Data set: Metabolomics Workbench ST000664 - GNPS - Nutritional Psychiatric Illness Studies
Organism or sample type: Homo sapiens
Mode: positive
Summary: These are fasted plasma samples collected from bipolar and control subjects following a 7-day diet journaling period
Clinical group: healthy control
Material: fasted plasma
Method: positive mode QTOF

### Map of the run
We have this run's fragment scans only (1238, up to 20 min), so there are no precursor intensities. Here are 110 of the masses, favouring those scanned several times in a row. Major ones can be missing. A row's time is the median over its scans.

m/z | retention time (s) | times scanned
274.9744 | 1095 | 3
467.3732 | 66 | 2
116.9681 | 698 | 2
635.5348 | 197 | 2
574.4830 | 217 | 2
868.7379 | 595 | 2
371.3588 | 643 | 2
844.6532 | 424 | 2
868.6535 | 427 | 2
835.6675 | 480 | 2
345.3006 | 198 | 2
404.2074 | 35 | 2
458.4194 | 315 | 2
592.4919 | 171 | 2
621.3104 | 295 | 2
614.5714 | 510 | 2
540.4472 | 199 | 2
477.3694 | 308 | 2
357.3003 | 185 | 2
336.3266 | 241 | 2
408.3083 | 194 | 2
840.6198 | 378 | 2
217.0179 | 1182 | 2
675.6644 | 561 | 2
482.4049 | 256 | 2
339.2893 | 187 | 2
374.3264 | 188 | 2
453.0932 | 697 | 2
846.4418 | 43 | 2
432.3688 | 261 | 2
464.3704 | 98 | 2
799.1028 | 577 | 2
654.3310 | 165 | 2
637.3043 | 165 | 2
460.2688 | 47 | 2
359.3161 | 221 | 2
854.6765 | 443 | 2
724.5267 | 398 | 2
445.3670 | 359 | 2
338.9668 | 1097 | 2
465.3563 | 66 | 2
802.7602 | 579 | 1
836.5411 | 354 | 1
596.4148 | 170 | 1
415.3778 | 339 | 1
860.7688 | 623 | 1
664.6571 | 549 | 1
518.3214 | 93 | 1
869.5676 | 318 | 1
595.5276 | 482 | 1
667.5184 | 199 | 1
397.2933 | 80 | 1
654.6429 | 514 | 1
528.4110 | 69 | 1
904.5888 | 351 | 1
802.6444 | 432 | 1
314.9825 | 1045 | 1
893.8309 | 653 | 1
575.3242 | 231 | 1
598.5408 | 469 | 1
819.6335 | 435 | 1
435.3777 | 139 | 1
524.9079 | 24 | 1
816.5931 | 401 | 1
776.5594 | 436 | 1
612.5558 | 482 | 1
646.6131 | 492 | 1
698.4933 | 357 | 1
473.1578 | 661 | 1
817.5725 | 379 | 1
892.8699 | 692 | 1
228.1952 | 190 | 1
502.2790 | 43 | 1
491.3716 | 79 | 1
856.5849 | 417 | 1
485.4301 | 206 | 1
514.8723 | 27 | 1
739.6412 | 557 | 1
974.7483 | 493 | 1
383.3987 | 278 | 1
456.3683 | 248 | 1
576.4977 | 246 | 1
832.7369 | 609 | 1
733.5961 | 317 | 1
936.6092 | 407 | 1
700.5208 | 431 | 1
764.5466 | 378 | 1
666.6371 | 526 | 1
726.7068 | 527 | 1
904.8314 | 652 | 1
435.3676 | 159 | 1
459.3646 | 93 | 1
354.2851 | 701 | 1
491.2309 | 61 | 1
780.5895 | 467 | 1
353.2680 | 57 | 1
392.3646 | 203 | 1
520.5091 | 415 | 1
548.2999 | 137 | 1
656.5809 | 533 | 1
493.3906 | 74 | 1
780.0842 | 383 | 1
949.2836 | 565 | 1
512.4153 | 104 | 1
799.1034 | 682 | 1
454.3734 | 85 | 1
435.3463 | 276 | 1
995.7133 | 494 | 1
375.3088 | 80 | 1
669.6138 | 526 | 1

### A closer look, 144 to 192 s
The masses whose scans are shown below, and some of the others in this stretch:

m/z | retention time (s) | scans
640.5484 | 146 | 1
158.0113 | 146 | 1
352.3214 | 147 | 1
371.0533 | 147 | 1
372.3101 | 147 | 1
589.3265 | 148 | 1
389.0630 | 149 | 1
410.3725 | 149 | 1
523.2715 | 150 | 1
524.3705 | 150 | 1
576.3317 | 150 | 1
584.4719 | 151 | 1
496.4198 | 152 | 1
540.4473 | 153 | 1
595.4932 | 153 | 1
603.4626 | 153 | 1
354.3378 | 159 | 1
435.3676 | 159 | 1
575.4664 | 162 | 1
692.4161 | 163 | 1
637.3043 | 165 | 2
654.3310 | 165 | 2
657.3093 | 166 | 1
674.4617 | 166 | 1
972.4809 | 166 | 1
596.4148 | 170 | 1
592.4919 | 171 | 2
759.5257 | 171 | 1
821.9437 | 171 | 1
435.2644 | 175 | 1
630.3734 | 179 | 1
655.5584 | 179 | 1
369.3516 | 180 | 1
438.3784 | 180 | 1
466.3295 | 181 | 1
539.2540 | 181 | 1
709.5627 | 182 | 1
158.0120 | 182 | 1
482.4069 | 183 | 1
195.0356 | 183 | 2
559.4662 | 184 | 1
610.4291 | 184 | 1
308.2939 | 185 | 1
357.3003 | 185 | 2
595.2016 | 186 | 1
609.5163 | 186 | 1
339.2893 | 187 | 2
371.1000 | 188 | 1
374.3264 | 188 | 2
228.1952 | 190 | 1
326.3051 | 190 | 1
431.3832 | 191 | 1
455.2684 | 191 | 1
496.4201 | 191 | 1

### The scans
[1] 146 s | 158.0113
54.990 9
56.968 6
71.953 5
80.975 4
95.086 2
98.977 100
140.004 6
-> Likely inorganic or metal-containing ion.

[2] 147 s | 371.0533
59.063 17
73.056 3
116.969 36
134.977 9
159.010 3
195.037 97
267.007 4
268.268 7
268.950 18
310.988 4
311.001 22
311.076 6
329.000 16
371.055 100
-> Likely metal adduct ion.

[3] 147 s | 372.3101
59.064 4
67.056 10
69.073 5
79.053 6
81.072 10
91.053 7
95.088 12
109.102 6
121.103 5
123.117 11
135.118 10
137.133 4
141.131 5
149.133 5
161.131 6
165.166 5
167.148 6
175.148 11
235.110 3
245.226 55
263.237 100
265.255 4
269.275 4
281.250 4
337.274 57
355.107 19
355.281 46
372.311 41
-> Tentatively the lipid MG 18:2 (C21H38O4, [M+NH4]+). This scan alone may not settle the call.
Fragment ions: 372.311 = C21H42NO4+ precursor; 337.274 = C21H37O3+ (loss of H2O + NH3); 263.237 = C18H31O+; 245.226 = C18H29+; 175.148 = C13H19+; 149.133 = C11H17+; 137.133 = C10H17+; 135.118 = C10H15+; 123.117 = C9H15+; 109.102 = C8H13+

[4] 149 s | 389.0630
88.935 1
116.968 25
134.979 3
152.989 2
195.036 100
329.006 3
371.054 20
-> Possibly a dimer of the ion at 195.036. Neutral losses: H2O to 371.054.

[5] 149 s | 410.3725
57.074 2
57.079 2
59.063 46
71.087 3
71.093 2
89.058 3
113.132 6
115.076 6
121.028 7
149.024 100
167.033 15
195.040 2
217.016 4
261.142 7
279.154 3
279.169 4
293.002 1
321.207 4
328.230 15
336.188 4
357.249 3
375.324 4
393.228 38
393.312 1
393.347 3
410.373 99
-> Small ions: 115.076 C6H11O2+, 113.132 C8H17+.

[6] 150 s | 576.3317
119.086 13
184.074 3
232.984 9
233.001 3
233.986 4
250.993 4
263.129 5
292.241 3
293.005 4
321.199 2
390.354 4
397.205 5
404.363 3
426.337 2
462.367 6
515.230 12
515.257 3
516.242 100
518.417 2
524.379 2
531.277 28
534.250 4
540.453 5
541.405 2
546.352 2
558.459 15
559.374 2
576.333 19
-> Neutral losses: C2H7N to 531.277. Small ions: 119.086 C9H11+.

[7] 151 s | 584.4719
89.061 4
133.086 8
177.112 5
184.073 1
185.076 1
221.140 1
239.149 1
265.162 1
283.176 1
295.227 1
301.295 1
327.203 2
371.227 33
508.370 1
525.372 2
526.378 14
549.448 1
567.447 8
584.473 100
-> Tentatively CCCCCCCCCCCCCCOCCOCCOCCOCCOCCOCCOCCOCCO or a related isomer (C30H62O9, [M+NH4]+). Likely class: Organooxygen compounds.
Fragment ions: 584.473 = C30H66NO9+ precursor; 567.447 = C30H63O9+ (loss of NH3); 371.227 = C16H35O9+; 327.203 = C14H31O8+; 221.140 = C10H21O5+; 177.112 = C8H17O4+; 133.086 = C6H13O3+
Possible structures for C30H62O9 [M+NH4]+ (probability): CCCCCCCCCCCCCCOCCOCCOCCOCCOCCOCCOCCOCCO: 0.39; CCCCCCCCCCCCC(C)OCCOCCOCCOCCOCCOCCOCCOCCO (in silico): 0.05; not listed: 0.56

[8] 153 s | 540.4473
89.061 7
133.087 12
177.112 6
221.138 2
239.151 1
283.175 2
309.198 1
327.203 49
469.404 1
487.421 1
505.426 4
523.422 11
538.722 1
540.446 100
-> C28H62NO8+; most likely C28H58O8 as [M+NH4]+. No structure assigned.
Fragment ions: 540.446 = C28H62NO8+ precursor; 523.422 = C28H59O8+ (loss of NH3); 327.203 = C14H31O8+; 283.175 = C12H27O7+
Possible structures for C28H58O8 [M+NH4]+ (probability): CCCCCCCCCCCCCCOCCOCCOCCOCCOCCOCCOCCO: 0.26; CCCCCCCCCCCCC(C)OCCOCCOCCOCCOCCOCCOCCO (in silico): 0.06; not listed: 0.68

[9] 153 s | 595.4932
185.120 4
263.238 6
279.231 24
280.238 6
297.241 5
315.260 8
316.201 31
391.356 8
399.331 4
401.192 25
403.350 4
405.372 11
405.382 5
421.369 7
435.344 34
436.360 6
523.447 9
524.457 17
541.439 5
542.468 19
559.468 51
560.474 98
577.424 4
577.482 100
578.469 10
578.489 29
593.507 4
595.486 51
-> Composition C36H67O6+; not identified further. This scan alone may not settle the call.

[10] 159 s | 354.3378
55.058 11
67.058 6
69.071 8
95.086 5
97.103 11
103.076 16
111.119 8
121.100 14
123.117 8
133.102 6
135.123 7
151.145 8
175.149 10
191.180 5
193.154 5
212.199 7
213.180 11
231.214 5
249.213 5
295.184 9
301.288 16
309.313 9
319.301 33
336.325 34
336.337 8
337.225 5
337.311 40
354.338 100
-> C22H44NO2+; most likely C22H43NO2 as [M+H]+. No structure assigned.
Fragment ions: 354.338 = C22H44NO2+ precursor; 337.311 = C22H41O2+ (loss of NH3); 336.325 = C22H42NO+ (loss of H2O); 319.301 = C22H39O+ (loss of H2O + NH3); 301.288 = C22H37+ (loss of 2 H2O + NH3); 191.180 = C14H23+; 175.149 = C13H19+; 133.102 = C10H13+; 123.117 = C9H15+; 103.076 = C5H11O2+; 95.086 = C7H11+; 69.071 = C5H9+
Possible structures for C22H43NO2 [M+H]+ (probability): 22-aminodocos-13-enoic acid, NCCCCCCCCC=CCCCCCCCCCCCC(=O)O: 0.07; not listed: 0.93

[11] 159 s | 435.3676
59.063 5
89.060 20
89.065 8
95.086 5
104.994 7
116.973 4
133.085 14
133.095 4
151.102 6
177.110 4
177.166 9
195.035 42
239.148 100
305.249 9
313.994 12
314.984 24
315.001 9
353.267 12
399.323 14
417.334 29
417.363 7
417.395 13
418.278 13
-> Tentatively CCCCCCCCCCCCCCOCCOCCOCCOCCOCCO or a related isomer (C24H50O6, [M+H]+).

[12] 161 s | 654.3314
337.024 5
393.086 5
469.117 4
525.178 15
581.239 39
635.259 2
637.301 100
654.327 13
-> Best ion formula, uncertain: C33H54NO8P2+. This scan alone may not settle the call.

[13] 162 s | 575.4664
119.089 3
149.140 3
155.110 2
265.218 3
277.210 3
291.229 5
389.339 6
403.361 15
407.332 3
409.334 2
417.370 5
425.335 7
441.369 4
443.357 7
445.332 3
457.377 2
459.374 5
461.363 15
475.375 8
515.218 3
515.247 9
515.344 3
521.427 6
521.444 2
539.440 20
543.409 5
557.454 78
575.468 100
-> Best ion formula, uncertain: C36H63O5+. This scan alone may not settle the call.
Fragment ions: 575.468 = C36H63O5+ precursor; 557.454 = C36H61O4+ (loss of H2O); 461.363 = C29H49O4+; 445.332 = C28H45O4+; 265.218 = C17H29O2+

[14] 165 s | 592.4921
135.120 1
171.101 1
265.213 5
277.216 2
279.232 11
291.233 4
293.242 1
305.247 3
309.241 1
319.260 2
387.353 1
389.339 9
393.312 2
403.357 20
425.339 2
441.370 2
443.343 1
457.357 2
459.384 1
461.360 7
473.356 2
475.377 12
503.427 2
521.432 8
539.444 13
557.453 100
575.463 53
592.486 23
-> Best ion formula, uncertain: C36H66NO5+. This ion alone may not settle the call.

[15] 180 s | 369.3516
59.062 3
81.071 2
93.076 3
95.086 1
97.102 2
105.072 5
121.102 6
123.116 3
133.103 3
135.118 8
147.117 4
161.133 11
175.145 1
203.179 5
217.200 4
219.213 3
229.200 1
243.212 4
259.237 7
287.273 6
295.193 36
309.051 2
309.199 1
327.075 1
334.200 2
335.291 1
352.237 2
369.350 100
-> Small ions: 161.133 C12H17+, 147.117 C11H15+, 135.118 C10H15+, 121.102 C9H13+, 97.102 C7H13+.

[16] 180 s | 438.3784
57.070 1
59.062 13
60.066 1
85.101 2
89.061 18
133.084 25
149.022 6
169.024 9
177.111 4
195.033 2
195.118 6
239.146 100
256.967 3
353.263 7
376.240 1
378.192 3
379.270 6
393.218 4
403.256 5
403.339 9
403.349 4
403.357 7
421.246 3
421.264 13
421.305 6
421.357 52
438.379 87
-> Composition C23H52NO6+; not identified further. This scan alone may not settle the call.

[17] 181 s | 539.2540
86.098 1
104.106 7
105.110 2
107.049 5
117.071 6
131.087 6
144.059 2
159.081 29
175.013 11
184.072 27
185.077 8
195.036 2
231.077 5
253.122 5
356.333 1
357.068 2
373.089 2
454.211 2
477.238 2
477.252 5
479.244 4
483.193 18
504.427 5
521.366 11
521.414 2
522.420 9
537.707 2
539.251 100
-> Neutral losses: C4H8 to 483.193. Small ions: 117.071 C9H9+.

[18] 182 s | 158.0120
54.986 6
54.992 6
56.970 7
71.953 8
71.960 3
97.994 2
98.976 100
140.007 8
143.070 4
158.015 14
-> Likely inorganic or metal-containing ion.

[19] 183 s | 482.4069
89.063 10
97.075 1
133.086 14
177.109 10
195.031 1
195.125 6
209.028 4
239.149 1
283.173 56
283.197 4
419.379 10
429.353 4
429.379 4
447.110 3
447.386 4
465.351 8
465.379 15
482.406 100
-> Composition C25H56NO7+; not identified further. This scan alone may not settle the call.

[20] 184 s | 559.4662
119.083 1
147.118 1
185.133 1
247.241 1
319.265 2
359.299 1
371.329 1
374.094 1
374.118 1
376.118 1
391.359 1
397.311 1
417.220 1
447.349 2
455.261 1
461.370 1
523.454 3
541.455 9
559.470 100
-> Neutral losses: H2O to 541.455. Small ions: 147.118 C11H15+.

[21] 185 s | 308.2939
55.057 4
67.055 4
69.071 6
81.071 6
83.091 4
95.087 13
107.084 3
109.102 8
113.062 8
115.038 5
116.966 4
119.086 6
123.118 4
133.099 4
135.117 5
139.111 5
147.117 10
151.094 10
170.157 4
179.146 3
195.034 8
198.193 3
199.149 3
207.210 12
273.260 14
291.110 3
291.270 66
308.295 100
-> Composition C20H38NO+; not identified further.
Fragment ions: 308.295 = C20H38NO+ precursor; 291.270 = C20H35O+ (loss of NH3); 273.260 = C20H33+ (loss of H2O + NH3); 147.117 = C11H15+; 135.117 = C10H15+; 119.086 = C9H11+; 109.102 = C8H13+; 81.071 = C6H9+; 67.055 = C5H7+

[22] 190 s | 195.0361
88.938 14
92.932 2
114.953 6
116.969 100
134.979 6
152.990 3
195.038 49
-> Likely inorganic or metal-containing ion.

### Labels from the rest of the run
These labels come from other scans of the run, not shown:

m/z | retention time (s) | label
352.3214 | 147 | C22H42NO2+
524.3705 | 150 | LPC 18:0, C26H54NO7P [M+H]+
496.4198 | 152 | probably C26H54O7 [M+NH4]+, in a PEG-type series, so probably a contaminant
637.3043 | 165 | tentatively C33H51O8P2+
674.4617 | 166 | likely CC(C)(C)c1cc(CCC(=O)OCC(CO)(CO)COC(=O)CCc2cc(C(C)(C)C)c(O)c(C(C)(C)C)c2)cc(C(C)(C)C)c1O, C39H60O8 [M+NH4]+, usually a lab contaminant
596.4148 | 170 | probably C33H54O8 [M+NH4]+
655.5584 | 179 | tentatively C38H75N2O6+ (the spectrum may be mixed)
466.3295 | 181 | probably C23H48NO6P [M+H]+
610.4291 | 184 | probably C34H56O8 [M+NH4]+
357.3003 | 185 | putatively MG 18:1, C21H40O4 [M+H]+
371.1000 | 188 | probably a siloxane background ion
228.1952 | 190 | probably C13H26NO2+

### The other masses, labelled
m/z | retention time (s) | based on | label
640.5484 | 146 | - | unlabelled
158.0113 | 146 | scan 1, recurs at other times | probably an inorganic or metal-containing ion (perhaps background, or a peak's tail)
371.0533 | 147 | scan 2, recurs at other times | probably a metal adduct ion (perhaps background, or a peak's tail)
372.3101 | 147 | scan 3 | tentatively MG 18:2, C21H38O4 [M+NH4]+
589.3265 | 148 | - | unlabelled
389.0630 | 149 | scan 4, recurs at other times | unlabelled (perhaps background, or a peak's tail)
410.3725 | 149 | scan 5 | unlabelled
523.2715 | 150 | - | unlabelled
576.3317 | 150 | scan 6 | unlabelled
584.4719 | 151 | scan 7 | tentatively CCCCCCCCCCCCCCOCCOCCOCCOCCOCCOCCOCCOCCO or an isomer, C30H62O9 [M+NH4]+, usually a lab contaminant
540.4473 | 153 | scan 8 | probably C28H58O8 [M+NH4]+, in a PEG-type series, so probably a contaminant
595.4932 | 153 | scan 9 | probably C36H67O6+
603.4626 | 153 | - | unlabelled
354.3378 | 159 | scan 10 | probably C22H43NO2 [M+H]+
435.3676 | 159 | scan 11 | tentatively CCCCCCCCCCCCCCOCCOCCOCCOCCOCCO or an isomer, C24H50O6 [M+H]+, usually a lab contaminant
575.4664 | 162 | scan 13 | tentatively C36H63O5+
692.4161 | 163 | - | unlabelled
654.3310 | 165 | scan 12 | tentatively C33H54NO8P2+
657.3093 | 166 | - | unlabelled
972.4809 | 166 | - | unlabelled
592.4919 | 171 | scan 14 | tentatively C36H66NO5+
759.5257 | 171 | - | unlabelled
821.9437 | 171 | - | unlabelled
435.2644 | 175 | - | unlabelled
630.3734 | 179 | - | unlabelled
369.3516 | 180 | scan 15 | unlabelled
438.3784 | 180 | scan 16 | probably C23H52NO6+
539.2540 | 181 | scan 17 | unlabelled
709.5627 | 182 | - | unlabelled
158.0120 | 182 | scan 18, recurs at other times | probably an inorganic or metal-containing ion (perhaps background, or a peak's tail)
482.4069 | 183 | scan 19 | probably C25H56NO7+
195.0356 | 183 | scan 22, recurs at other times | probably an inorganic or metal-containing ion (perhaps background, or a peak's tail)
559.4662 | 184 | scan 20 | unlabelled
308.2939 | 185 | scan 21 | C20H38NO+
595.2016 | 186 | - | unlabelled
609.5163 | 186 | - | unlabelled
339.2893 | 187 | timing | probably [M+H-H2O]+ of the molecule that gives 357.3003 (putatively MG 18:1)
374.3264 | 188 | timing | probably [M+NH4]+ of the molecule that gives 357.3003 (putatively MG 18:1)
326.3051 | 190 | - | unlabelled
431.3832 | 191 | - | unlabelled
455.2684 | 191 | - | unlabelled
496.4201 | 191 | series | probably a PEG-type polymer or detergent, in a series 44.026 Da apart in neutral mass

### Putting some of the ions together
- At 185 s, 3 masses probably come from one molecule, putatively MG 18:1 (C21H40O4): 357.3003 [M+H]+, 374.3264 [M+NH4]+ and 339.2893 [M+H-H2O]+.